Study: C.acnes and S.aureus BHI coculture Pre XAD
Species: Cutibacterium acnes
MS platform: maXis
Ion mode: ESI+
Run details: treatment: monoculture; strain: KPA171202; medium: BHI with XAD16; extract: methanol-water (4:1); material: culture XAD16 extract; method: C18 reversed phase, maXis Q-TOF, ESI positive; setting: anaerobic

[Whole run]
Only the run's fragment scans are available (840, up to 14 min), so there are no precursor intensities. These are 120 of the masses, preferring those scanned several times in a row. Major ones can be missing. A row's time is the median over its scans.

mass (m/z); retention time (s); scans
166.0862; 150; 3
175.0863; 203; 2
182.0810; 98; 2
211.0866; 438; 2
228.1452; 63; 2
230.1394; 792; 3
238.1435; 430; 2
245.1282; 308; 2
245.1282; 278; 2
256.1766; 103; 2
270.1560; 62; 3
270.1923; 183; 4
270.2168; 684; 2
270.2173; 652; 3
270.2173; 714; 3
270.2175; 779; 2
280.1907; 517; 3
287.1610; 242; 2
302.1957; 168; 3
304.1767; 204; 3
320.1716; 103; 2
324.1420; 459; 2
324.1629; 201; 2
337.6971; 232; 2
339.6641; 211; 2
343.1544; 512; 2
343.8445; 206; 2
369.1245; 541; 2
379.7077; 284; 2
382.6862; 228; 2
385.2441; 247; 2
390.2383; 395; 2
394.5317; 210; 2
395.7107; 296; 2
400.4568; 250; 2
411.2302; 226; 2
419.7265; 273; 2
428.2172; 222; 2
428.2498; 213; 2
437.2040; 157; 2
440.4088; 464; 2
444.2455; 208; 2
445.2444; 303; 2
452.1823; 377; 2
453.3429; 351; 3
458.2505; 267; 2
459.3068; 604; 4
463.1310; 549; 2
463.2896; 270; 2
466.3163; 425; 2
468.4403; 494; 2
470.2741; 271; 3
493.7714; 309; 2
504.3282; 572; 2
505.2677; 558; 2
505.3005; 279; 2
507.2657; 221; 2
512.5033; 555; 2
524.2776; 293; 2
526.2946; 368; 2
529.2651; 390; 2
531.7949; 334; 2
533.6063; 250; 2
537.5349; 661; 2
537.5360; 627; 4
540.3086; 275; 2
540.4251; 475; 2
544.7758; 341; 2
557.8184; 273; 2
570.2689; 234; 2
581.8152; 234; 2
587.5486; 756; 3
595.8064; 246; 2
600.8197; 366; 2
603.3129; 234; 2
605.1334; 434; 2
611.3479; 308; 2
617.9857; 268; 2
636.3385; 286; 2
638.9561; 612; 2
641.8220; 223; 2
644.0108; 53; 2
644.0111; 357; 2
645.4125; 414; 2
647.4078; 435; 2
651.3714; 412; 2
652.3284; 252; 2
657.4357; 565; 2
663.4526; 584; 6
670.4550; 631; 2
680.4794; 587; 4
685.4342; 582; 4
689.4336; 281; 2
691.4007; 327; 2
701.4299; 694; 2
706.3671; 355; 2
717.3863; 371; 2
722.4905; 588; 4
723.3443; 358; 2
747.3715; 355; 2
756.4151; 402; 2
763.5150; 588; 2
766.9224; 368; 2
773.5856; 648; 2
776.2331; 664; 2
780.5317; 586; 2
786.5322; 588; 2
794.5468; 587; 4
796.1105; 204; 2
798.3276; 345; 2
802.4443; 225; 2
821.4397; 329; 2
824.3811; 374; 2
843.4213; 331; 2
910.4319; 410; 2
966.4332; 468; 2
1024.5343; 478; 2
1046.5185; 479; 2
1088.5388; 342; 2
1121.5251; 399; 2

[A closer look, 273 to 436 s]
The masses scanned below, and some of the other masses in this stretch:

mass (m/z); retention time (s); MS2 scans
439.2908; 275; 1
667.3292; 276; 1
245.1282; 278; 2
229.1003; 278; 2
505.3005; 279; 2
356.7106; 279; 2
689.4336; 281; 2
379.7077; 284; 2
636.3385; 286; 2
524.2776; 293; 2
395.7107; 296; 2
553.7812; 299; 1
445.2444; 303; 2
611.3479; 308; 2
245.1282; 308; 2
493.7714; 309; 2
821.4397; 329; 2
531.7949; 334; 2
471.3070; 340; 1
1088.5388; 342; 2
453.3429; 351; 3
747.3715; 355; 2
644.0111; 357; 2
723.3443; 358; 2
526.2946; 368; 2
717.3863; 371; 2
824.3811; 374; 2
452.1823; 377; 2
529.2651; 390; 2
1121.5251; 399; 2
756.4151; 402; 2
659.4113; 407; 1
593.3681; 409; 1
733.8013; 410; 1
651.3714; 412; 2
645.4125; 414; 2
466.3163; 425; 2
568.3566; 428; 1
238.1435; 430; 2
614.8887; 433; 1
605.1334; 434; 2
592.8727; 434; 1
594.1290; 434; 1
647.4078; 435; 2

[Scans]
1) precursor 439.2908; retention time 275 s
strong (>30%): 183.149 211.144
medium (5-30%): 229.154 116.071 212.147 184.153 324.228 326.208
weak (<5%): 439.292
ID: Likely formula C22H38N4O5 ([M+H]+, ion C22H39N4O5+). (p = 0.96).
Candidates for C22H38N4O5 [M+H]+, with the chance of each:
CC(C)CC(N)C(=O)N1CCCC1C(=O)NC(CC(C)C)C(=O)N1CCCC1C(=O)O (in silico) (0.07)
CCC(C)C(N)C(=O)N1CCCC1C(=O)NC(CC(C)C)C(=O)N1CCCC1C(=O)O (in silico) (0.04)
CCC(C)C(NC(=O)C1CCCN1C(=O)C(N)CC(C)C)C(=O)N1CCCC1C(=O)O (in silico) (0.03)
something else (0.86)
Peak formulas, by exact mass:
m/z 116.071 C5H10NO2+
m/z 183.149 C10H19N2O+
m/z 211.144 C11H19N2O2+
m/z 229.154 C11H21N2O3+
m/z 324.228 C17H30N3O3+ loss of C5H9NO2
m/z 439.292 C22H39N4O5+ (precursor)

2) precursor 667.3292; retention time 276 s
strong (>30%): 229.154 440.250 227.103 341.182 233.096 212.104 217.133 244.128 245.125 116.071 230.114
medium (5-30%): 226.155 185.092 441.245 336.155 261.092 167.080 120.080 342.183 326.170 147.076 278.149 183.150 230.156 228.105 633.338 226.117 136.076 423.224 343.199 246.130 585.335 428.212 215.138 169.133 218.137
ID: Fragments with one fitting formula: 147.076 C5H11N2O3+, 136.076 C8H10NO+, 120.080 C8H10N+, 116.071 C5H10NO2+.

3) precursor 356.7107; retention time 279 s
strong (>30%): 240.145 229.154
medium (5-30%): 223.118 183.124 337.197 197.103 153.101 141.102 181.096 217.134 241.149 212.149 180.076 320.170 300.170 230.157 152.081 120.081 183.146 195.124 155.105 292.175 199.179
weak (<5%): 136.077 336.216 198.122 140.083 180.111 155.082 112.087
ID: Fragments with one fitting formula: 152.081 C7H10N3O+, 120.081 C8H10N+.

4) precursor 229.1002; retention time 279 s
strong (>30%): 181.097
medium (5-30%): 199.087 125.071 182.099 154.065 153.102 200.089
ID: Tentatively cyclo(methionylpropyl), CSCCC1NC(=O)C2CCCN2C1=O or a related isomer (C10H16N2O2S, [M+H]+). (p = 0.57).
Peak formulas, by exact mass:
m/z 125.071 C6H9N2O+ loss of C4H8OS
m/z 153.102 C8H13N2O+ loss of C2H4OS
m/z 181.097 C9H13N2O2+ loss of CH4S

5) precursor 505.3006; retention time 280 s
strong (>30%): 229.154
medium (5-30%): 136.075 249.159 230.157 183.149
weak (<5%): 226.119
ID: Tentatively CCC(C)C(NC(=O)C1CCCN1C(=O)C(NC(=O)C(N)Cc1ccc(O)cc1)C(C)CC)C(=O)O or a related isomer (C26H40N4O6, [M+H]+). (p = 0.53).
Candidates for C26H40N4O6 [M+H]+, with the chance of each:
CCC(C)C(NC(=O)C1CCCN1C(=O)C(NC(=O)C(N)Cc1ccc(O)cc1)C(C)CC)C(=O)O (0.38)
CCC(C)C(NC(=O)C1CCCN1C(=O)C(CC(C)C)NC(=O)C(N)Cc1ccc(O)cc1)C(=O)O (in silico) (0.03)
CCC(C)C(NC(=O)C(N)Cc1ccc(O)cc1)C(=O)N1CCCC1C(=O)NC(CC(C)C)C(=O)O (in silico) (0.03)
something else (0.56)
Peak formulas, by exact mass:
m/z 136.075 C8H10NO+
m/z 183.149 C10H19N2O+
m/z 226.119 C10H16N3O3+
m/z 229.154 C11H21N2O3+
m/z 249.159 C14H21N2O2+

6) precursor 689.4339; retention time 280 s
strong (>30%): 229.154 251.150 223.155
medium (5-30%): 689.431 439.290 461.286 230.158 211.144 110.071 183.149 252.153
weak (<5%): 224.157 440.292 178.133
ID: Tentatively CC(C)CC(NC(=O)C1CCCN1C(=O)C(CC(C)C)NC(=O)C1CCCN1C(=O)C(CC(C)C)NC(=O)C(N)Cc1cnc[nH]1)C(=O)O or a related isomer (C34H56N8O7, [M+H]+). (p = 0.51).
Candidates for C34H56N8O7 [M+H]+, with the chance of each:
CC(C)CC(NC(=O)C1CCCN1C(=O)C(CC(C)C)NC(=O)C1CCCN1C(=O)C(CC(C)C)NC(=O)C(N)Cc1cnc[nH]1)C(=O)O (0.31)
CC(C)CC(N)C(=O)NC(Cc1cnc[nH]1)C(=O)NC(CC(C)C)C(=O)N1CCCC1C(=O)NC(CC(C)C)C(=O)N1CCCC1C(=O)O (0.04)
something else (0.65)
Peak formulas, by exact mass:
m/z 110.071 C5H8N3+
m/z 183.149 C10H19N2O+
m/z 211.144 C11H19N2O2+
m/z 223.155 C11H19N4O+
m/z 229.154 C11H21N2O3+
m/z 689.431 C34H57N8O7+ (precursor)

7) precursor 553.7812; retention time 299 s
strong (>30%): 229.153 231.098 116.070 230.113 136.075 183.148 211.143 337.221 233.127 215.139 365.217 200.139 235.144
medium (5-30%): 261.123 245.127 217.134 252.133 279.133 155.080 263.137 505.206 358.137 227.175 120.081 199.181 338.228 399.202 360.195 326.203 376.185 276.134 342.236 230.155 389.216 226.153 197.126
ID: Fragments with one fitting formula: 136.075 C8H10NO+, 120.081 C8H10N+, 116.070 C5H10NO2+.

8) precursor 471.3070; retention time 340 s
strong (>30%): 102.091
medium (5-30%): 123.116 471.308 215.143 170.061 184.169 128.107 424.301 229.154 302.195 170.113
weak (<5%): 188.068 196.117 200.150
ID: Fragments with one fitting formula: 123.116 C9H15+, 102.091 C5H12NO+.

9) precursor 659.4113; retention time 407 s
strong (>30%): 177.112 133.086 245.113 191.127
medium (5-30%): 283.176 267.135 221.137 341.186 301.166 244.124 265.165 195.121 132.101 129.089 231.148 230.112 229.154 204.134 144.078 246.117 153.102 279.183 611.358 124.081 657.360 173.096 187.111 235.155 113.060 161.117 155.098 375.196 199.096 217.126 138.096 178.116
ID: Fragments with one fitting formula: 161.117 C8H17O3+, 153.102 C8H13N2O+, 133.086 C6H13O3+, 113.060 C6H9O2+.

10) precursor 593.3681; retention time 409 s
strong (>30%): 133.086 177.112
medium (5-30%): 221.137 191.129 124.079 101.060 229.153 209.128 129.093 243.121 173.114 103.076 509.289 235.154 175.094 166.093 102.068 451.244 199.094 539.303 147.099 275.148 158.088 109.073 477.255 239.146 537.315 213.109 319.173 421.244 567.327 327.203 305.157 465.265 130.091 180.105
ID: Fragments with one fitting formula: 133.086 C6H13O3+, 101.060 C5H9O2+.

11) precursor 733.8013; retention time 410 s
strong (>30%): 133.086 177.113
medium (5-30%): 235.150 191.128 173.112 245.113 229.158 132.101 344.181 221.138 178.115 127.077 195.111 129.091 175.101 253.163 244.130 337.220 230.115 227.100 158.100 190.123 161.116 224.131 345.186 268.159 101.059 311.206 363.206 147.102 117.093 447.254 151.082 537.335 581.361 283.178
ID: Fragments with one fitting formula: 147.102 C7H15O3+, 133.086 C6H13O3+.

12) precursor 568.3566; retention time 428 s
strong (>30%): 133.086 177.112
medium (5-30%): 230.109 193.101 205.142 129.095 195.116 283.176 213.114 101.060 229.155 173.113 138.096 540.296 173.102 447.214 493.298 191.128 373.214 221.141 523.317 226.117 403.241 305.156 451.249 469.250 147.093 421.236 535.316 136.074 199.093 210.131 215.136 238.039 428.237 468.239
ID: Fragments with one fitting formula: 133.086 C6H13O3+, 101.060 C5H9O2+.

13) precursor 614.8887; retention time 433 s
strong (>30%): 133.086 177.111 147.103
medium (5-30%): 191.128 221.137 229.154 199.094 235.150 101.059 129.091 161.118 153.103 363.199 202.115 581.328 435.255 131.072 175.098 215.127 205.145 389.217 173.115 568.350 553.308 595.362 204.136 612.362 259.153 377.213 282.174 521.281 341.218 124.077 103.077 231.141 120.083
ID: Fragments with one fitting formula: 161.118 C8H17O3+, 153.103 C8H13N2O+, 133.086 C6H13O3+, 129.091 C7H13O2+.

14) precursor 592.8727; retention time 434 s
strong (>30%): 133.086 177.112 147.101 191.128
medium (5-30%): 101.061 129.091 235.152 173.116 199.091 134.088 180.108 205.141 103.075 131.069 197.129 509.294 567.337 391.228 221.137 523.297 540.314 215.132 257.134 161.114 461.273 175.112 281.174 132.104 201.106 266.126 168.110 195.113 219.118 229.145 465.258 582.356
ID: Fragments with one fitting formula: 133.086 C6H13O3+, 103.075 C5H11O2+.

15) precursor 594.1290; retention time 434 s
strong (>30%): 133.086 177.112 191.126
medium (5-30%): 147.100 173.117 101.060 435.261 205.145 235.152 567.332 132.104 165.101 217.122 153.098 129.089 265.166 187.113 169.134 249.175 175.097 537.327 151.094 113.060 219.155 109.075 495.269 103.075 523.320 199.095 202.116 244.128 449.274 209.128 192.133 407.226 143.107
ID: Fragments with one fitting formula: 173.117 C9H17O3+, 169.134 C9H17N2O+, 143.107 C8H15O2+, 133.086 C6H13O3+, 113.060 C6H9O2+, 109.075 C6H9N2+, 101.060 C5H9O2+.

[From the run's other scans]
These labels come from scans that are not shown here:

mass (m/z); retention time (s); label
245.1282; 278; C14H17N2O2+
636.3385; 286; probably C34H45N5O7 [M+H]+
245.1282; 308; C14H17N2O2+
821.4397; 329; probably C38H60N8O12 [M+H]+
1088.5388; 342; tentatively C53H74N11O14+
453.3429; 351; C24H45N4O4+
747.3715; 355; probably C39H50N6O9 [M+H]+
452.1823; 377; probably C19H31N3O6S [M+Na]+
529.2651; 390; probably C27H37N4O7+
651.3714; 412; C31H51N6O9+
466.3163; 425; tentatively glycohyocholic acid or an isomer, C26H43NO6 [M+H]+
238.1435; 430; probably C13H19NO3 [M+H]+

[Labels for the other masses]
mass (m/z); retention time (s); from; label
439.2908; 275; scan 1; probably C22H38N4O5 [M+H]+
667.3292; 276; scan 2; unassigned
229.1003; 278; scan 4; tentatively cyclo(methionylpropyl) or an isomer, C10H16N2O2S [M+H]+
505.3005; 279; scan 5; tentatively CCC(C)C(NC(=O)C1CCCN1C(=O)C(NC(=O)C(N)Cc1ccc(O)cc1)C(C)CC)C(=O)O or an isomer, C26H40N4O6 [M+H]+
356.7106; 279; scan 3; unassigned
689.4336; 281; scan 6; tentatively CC(C)CC(NC(=O)C1CCCN1C(=O)C(CC(C)C)NC(=O)C1CCCN1C(=O)C(CC(C)C)NC(=O)C(N)Cc1cnc[nH]1)C(=O)O or an isomer, C34H56N8O7 [M+H]+
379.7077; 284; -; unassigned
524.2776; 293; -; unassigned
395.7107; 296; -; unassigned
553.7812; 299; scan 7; unassigned
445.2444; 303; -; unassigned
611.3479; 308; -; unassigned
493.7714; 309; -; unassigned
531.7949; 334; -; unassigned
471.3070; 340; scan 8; unassigned
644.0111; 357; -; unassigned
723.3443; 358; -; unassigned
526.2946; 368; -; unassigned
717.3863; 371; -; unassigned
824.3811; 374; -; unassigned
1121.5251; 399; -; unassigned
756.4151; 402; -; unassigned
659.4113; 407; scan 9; unassigned
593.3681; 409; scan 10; unassigned
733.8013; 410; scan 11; unassigned
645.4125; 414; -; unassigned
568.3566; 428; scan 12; unassigned
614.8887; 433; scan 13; unassigned
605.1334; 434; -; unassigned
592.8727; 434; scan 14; unassigned
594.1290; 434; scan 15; unassigned
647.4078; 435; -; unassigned